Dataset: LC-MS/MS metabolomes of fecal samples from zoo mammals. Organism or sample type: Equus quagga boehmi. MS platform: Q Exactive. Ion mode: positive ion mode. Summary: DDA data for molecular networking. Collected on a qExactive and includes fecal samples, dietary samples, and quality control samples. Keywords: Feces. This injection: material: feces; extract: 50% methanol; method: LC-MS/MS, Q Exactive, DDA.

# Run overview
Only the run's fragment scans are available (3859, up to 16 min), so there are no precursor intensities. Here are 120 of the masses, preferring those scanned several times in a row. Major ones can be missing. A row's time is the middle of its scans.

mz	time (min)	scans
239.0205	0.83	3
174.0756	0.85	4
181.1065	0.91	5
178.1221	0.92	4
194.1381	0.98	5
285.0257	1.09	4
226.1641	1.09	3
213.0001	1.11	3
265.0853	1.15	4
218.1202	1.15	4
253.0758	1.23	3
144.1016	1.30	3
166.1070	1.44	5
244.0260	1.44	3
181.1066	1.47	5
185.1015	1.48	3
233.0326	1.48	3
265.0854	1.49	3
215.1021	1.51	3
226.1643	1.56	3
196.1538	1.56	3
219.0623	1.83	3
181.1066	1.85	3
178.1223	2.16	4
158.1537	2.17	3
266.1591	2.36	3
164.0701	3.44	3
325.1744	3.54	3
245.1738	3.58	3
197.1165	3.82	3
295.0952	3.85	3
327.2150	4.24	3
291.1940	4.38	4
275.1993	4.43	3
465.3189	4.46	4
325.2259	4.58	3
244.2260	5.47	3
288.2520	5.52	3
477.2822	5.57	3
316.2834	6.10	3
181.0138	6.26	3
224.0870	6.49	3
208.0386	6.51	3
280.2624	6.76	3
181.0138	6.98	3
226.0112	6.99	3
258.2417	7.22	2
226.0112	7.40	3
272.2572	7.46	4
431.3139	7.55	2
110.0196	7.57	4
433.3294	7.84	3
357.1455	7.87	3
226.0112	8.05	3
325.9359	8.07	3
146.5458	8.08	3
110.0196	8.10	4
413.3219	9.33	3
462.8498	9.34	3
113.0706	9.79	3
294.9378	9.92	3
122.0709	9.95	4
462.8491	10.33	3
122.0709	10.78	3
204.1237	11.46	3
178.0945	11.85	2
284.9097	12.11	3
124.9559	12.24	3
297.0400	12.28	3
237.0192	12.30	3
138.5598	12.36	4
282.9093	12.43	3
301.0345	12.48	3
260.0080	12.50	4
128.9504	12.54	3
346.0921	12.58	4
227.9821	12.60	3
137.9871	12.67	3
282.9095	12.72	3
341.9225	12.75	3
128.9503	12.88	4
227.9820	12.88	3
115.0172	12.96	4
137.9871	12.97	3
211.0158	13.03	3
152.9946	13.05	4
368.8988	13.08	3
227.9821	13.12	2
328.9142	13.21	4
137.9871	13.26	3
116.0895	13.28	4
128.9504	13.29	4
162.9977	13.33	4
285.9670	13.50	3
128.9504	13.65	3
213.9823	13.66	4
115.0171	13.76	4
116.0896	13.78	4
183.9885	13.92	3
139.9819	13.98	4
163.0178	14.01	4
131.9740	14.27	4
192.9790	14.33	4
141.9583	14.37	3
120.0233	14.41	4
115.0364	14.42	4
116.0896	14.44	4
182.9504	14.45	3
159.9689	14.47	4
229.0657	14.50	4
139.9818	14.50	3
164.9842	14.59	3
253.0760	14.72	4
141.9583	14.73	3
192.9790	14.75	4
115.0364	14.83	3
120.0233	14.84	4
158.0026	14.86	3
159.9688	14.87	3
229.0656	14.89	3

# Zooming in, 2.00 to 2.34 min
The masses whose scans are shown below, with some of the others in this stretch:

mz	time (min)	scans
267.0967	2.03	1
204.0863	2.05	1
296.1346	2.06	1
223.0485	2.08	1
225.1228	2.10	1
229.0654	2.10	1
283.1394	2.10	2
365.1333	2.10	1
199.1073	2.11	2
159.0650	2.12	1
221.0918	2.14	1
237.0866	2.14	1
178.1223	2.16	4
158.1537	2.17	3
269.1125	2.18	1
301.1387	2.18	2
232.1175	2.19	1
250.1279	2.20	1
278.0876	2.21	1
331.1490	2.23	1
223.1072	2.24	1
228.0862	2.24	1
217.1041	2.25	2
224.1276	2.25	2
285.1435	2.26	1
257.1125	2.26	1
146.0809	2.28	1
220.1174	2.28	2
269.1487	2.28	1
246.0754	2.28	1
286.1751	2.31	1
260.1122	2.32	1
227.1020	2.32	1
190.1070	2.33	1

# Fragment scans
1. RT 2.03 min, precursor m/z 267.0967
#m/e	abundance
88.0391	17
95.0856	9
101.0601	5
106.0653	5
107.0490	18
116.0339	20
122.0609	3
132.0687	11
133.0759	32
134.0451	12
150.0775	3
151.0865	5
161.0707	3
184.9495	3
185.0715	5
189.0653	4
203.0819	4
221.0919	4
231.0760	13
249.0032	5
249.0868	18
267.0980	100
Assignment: Ion C12H15N2O5+, likely [M+H]+ of C12H14N2O5; structure open. Confidence 0.96. Likely class: Carboxylic acids and derivatives.
Assigned peaks: 88.0391 C3H6NO2+; 95.0856 C7H11+; 101.0601 C5H9O2+; 106.0653 C7H8N+; 107.0490 C7H7O+; 116.0339 C4H6NO3+; 122.0609 C7H8NO+; 132.0687 C8H8N2+•; 133.0759 C8H9N2+; 134.0451 C4H8NO4+; 151.0865 C8H11N2O+; 161.0707 C9H9N2O+; 185.0715 C11H9N2O+; 189.0653 C10H9N2O2+; 203.0819 C11H11N2O2+; 221.0919 C11H13N2O3+; 231.0760 C12H11N2O3+; 249.0868 C12H13N2O4+; 267.0980 C12H15N2O5+ (precursor)

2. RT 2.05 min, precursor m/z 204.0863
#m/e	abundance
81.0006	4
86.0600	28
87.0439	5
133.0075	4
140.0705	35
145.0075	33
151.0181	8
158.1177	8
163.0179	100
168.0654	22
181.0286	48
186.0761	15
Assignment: Best ion formula, uncertain: C8H14NO5+. A better scan would help confirm this. Much of the strong signal is not assigned to this ion.

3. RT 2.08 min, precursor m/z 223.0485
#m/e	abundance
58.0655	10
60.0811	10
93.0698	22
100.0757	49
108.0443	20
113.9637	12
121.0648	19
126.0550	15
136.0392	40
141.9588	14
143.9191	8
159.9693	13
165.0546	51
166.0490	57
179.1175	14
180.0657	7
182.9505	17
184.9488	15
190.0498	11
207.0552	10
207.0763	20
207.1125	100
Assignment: Fragments with one fitting formula: 126.0550 C6H8NO2+, 108.0443 C6H6NO+, 100.0757 C5H10NO+, 60.0811 C3H10N+, 58.0655 C3H8N+. No confident formula. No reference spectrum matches.

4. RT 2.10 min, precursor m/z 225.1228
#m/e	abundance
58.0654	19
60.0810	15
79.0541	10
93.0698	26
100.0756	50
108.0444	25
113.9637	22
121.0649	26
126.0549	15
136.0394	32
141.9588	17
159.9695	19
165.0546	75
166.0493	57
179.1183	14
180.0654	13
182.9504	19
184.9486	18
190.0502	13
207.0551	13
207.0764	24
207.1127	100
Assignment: Ion C11H17N2O3+, likely [M+H]+ of C11H16N2O3; structure open. Confidence 0.84.
Assigned peaks: 58.0654 C3H8N+; 60.0810 C3H10N+; 79.0541 C6H7+; 93.0698 C7H9+; 100.0756 C5H10NO+; 108.0444 C6H6NO+; 121.0649 C8H9O+; 126.0549 C6H8NO2+; 136.0394 C7H6NO2+; 165.0546 C9H9O3+; 166.0493 C8H8NO3+; 179.1183 C10H15N2O+; 180.0654 C9H10NO3+; 207.1127 C11H15N2O2+

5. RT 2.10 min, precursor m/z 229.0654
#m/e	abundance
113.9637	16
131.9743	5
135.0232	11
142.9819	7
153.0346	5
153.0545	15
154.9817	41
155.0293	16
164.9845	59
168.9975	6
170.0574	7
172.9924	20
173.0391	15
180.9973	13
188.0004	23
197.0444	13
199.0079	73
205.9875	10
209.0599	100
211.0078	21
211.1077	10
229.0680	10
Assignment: Precursor loses HF to 209.0599. Fragments with one fitting formula: 153.0545 C8H9O3+. No confident formula. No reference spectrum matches.

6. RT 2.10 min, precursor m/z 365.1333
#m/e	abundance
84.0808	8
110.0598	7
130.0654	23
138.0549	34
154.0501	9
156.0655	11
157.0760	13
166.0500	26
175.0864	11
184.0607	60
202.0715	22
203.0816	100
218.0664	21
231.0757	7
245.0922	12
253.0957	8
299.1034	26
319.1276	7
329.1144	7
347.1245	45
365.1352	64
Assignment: Best ion formula, uncertain: C17H21N2O7+. Confidence 0.73.
Assigned peaks: 84.0808 C5H10N+; 110.0598 C6H8NO+; 130.0654 C9H8N+; 138.0549 C7H8NO2+; 154.0501 C7H8NO3+; 156.0655 C7H10NO3+; 157.0760 C10H9N2+; 166.0500 C8H8NO3+; 175.0864 C10H11N2O+; 184.0607 C8H10NO4+; 202.0715 C8H12NO5+; 203.0816 C11H11N2O2+; 218.0664 C8H12NO6+; 231.0757 C12H11N2O3+; 245.0922 C13H13N2O3+; 299.1034 C16H15N2O4+; 319.1276 C16H19N2O5+; 329.1144 C17H17N2O5+; 347.1245 C17H19N2O6+; 365.1352 C17H21N2O7+ (precursor)

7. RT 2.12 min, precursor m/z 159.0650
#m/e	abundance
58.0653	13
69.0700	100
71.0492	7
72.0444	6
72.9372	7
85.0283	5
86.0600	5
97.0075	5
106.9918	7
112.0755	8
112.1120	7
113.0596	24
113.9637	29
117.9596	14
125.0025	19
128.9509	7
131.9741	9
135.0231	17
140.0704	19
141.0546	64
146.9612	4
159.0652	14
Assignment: Ion C7H11O4+, likely [M+H]+ of C7H10O4; structure open. Confidence 0.81.
Assigned peaks: 69.0700 C5H9+; 71.0492 C4H7O+; 85.0283 C4H5O2+; 113.0596 C6H9O2+; 141.0546 C7H9O3+; 159.0652 C7H11O4+ (precursor)

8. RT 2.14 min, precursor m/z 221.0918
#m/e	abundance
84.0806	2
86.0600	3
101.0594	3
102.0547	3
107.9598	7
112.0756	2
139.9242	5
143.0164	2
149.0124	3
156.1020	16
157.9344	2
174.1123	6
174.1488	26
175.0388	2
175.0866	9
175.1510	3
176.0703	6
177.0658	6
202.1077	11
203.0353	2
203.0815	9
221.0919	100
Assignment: Best ion formula, uncertain: C11H13N2O3+. A better scan would help confirm this.

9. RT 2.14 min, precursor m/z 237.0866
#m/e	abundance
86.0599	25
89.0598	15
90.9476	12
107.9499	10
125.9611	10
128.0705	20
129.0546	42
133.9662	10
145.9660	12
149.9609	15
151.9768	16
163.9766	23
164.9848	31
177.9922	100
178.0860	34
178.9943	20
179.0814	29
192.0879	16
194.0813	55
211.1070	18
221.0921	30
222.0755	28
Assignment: Precursor loses HNCO to 194.0813. Fragments with one fitting formula: 129.0546 C6H9O3+, 128.0705 C6H10NO2+, 89.0598 C4H9O2+, 86.0599 C4H8NO+. No confident formula. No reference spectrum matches.

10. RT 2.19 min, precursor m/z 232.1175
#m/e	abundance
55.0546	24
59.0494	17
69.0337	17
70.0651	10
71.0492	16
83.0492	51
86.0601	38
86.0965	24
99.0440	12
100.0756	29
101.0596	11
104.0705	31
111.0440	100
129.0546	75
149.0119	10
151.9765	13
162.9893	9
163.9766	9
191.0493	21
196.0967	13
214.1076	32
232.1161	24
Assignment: Best ion formula, uncertain: C10H18NO5+. Confidence 0.78.
Assigned peaks: 55.0546 C4H7+; 59.0494 C3H7O+; 69.0337 C4H5O+; 70.0651 C4H8N+; 71.0492 C4H7O+; 83.0492 C5H7O+; 86.0601 C4H8NO+; 86.0965 C5H12N+; 99.0440 C5H7O2+; 100.0756 C5H10NO+; 101.0596 C5H9O2+; 104.0705 C4H10NO2+; 111.0440 C6H7O2+; 129.0546 C6H9O3+; 196.0967 C10H14NO3+; 214.1076 C10H16NO4+; 232.1161 C10H18NO5+ (precursor)

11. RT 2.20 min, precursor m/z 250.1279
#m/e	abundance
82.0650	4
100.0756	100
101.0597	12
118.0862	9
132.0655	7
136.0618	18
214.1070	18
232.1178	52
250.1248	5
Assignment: Composition C10H20NO6+; not identified further. Confidence 0.99.
Assigned peaks: 82.0650 C5H8N+; 100.0756 C5H10NO+; 101.0597 C5H9O2+; 118.0862 C5H12NO2+; 132.0655 C5H10NO3+; 214.1070 C10H16NO4+; 232.1178 C10H18NO5+

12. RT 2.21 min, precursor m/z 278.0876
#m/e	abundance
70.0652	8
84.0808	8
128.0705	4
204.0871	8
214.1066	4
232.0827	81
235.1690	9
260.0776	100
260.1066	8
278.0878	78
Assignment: Best ion formula, uncertain: C11H12N5O4+. Confidence 0.60.
Assigned peaks: 70.0652 C4H8N+; 204.0871 C9H10N5O+; 232.0827 C10H10N5O2+; 260.0776 C11H10N5O3+; 278.0878 C11H12N5O4+ (precursor)

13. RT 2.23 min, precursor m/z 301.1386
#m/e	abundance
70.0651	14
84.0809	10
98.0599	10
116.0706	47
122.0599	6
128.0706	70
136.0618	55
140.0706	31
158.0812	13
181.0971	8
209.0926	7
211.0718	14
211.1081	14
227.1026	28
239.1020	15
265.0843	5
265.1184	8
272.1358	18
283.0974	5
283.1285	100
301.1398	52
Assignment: Ion C13H21N2O6+, likely [M+H]+ of C13H20N2O6; structure open. Confidence 0.73. Likely class: Carboxylic acids and derivatives.
Assigned peaks: 70.0651 C4H8N+; 84.0809 C5H10N+; 98.0599 C5H8NO+; 116.0706 C5H10NO2+; 122.0599 C7H8NO+; 128.0706 C6H10NO2+; 140.0706 C7H10NO2+; 158.0812 C7H12NO3+; 181.0971 C9H13N2O2+; 209.0926 C10H13N2O3+; 211.0718 C9H11N2O4+; 211.1081 C10H15N2O3+; 227.1026 C10H15N2O4+; 239.1020 C11H15N2O4+; 265.1184 C13H17N2O4+; 272.1358 C12H20N2O5+•; 283.1285 C13H19N2O5+; 301.1398 C13H21N2O6+ (precursor)
Possible structures for C13H20N2O6 [M+H]+ (probability): O=C(O)C1CCCN1C(=O)C1CCC(=O)N1CC(O)CO (in silico), p=0.12; other, p=0.88

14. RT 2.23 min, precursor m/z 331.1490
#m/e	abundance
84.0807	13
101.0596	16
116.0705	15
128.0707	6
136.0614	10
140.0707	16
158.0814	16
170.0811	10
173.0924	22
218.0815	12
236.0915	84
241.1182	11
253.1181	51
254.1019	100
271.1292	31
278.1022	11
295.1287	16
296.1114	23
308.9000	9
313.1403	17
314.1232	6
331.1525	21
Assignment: Ion C14H23N2O7+, likely [M+H]+ of C14H22N2O7; structure open. Confidence 0.76.
Assigned peaks: 84.0807 C5H10N+; 101.0596 C5H9O2+; 116.0705 C5H10NO2+; 128.0707 C6H10NO2+; 140.0707 C7H10NO2+; 158.0814 C7H12NO3+; 170.0811 C8H12NO3+; 173.0924 C7H13N2O3+; 218.0815 C12H12NO3+; 236.0915 C12H14NO4+; 241.1182 C11H17N2O4+; 253.1181 C12H17N2O4+; 254.1019 C12H16NO5+; 271.1292 C12H19N2O5+; 278.1022 C14H16NO5+; 295.1287 C14H19N2O5+; 313.1403 C14H21N2O6+; 314.1232 C14H20NO7+; 331.1525 C14H23N2O7+ (precursor)

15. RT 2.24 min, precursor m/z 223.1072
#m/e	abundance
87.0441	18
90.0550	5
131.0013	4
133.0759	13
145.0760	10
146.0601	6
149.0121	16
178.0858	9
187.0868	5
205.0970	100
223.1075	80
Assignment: Ion C11H15N2O3+, likely [M+H]+ of C11H14N2O3; structure open. A better scan would help confirm this. Confidence 0.74.
Assigned peaks: 87.0441 C4H7O2+; 90.0550 C3H8NO2+; 133.0759 C8H9N2+; 145.0760 C9H9N2+; 146.0601 C9H8NO+; 178.0858 C10H12NO2+; 187.0868 C11H11N2O+; 205.0970 C11H13N2O2+; 223.1075 C11H15N2O3+ (precursor)

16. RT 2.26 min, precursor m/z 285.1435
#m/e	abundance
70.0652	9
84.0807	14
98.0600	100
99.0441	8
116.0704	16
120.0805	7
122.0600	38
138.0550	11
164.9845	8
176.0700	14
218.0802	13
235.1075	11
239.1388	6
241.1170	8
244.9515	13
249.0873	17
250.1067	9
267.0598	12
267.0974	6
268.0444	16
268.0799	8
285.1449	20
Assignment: Ion C13H21N2O5+, likely [M+H]+ of C13H20N2O5; structure open. Confidence 0.76. Likely class: Carboxylic acids and derivatives.
Assigned peaks: 70.0652 C4H8N+; 84.0807 C5H10N+; 98.0600 C5H8NO+; 99.0441 C5H7O2+; 116.0704 C5H10NO2+; 120.0805 C8H10N+; 122.0600 C7H8NO+; 138.0550 C7H8NO2+; 176.0700 C10H10NO2+; 218.0802 C12H12NO3+; 235.1075 C12H15N2O3+; 239.1388 C12H19N2O3+; 250.1067 C13H16NO4+; 285.1449 C13H21N2O5+ (precursor)

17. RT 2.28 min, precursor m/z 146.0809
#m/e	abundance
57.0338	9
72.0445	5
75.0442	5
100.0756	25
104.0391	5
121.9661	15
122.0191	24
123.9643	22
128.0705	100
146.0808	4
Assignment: Ion C6H12NO3+, likely [M+H]+ of C6H11NO3; structure open. Confidence 0.96.
Assigned peaks: 57.0338 C3H5O+; 72.0445 C3H6NO+; 75.0442 C3H7O2+; 100.0756 C5H10NO+; 128.0705 C6H10NO2+; 146.0808 C6H12NO3+ (precursor)

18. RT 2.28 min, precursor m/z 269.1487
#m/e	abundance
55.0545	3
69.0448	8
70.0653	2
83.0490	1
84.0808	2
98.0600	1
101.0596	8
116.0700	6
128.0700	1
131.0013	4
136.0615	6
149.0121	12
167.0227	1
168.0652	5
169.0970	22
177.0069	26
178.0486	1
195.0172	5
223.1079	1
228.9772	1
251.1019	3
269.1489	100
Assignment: Fragments with one fitting formula: 169.0970 C8H13N2O2+, 136.0615 C5H6N5+, 116.0700 C5H10NO2+, 101.0596 C5H9O2+, 98.0600 C5H8NO+, 84.0808 C5H10N+, 70.0653 C4H8N+, 69.0448 C3H5N2+, 55.0545 C4H7+. No confident formula. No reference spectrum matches.

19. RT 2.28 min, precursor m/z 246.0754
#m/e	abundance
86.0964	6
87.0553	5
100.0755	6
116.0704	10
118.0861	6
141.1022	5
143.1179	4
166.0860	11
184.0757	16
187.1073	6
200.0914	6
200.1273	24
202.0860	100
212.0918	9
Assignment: Precursor loses CO2 to 202.0860. Fragments with one fitting formula: 118.0861 C5H12NO2+, 116.0704 C5H10NO2+, 100.0755 C5H10NO+, 86.0964 C5H12N+. Formula candidates: C13H12NO4+, score 0.49. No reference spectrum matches.

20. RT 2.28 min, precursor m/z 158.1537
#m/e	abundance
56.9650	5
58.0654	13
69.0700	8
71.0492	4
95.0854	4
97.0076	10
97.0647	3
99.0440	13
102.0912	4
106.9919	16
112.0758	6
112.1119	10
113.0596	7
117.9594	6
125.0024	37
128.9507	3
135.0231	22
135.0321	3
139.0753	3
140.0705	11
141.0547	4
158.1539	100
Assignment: Best ion formula, uncertain: C9H20NO+. A better scan would help confirm this.

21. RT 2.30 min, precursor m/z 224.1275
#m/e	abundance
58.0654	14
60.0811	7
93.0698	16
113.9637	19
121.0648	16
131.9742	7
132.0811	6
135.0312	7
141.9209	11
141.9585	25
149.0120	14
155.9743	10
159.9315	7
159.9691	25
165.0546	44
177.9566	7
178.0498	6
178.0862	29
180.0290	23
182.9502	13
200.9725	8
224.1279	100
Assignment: Composition C12H18NO3+; not identified further. A better scan would help confirm this.

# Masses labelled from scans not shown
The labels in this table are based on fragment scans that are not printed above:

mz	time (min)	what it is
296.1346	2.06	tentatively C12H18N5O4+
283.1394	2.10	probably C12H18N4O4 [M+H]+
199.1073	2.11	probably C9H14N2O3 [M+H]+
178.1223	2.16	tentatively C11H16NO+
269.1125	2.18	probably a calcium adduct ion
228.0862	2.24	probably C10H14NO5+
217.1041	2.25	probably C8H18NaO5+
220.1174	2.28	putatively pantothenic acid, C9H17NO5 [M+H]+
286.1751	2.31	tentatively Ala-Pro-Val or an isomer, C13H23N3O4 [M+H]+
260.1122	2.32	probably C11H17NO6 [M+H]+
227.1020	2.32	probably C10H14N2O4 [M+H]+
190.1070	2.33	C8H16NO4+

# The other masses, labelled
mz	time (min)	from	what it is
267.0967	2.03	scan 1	probably C12H14N2O5 [M+H]+
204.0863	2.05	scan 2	tentatively C8H14NO5+ (the spectrum may be mixed)
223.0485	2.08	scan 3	not assigned
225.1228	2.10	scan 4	probably C11H16N2O3 [M+H]+
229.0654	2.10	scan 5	not assigned
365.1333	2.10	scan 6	tentatively C17H21N2O7+
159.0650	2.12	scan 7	probably C7H10O4 [M+H]+
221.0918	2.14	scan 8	tentatively C11H13N2O3+
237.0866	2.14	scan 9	not assigned
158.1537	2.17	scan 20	tentatively C9H20NO+
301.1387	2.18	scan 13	probably C13H20N2O6 [M+H]+
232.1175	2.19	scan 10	tentatively C10H18NO5+
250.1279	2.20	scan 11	C10H20NO6+
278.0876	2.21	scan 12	tentatively C11H12N5O4+
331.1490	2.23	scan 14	probably C14H22N2O7 [M+H]+
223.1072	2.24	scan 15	probably C11H14N2O3 [M+H]+
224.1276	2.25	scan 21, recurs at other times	probably C12H18NO3+ (perhaps background, or a peak's tail)
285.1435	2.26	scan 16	probably C13H20N2O5 [M+H]+
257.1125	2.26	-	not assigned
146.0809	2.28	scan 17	probably C6H11NO3 [M+H]+
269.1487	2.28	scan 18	not assigned
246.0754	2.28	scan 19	not assigned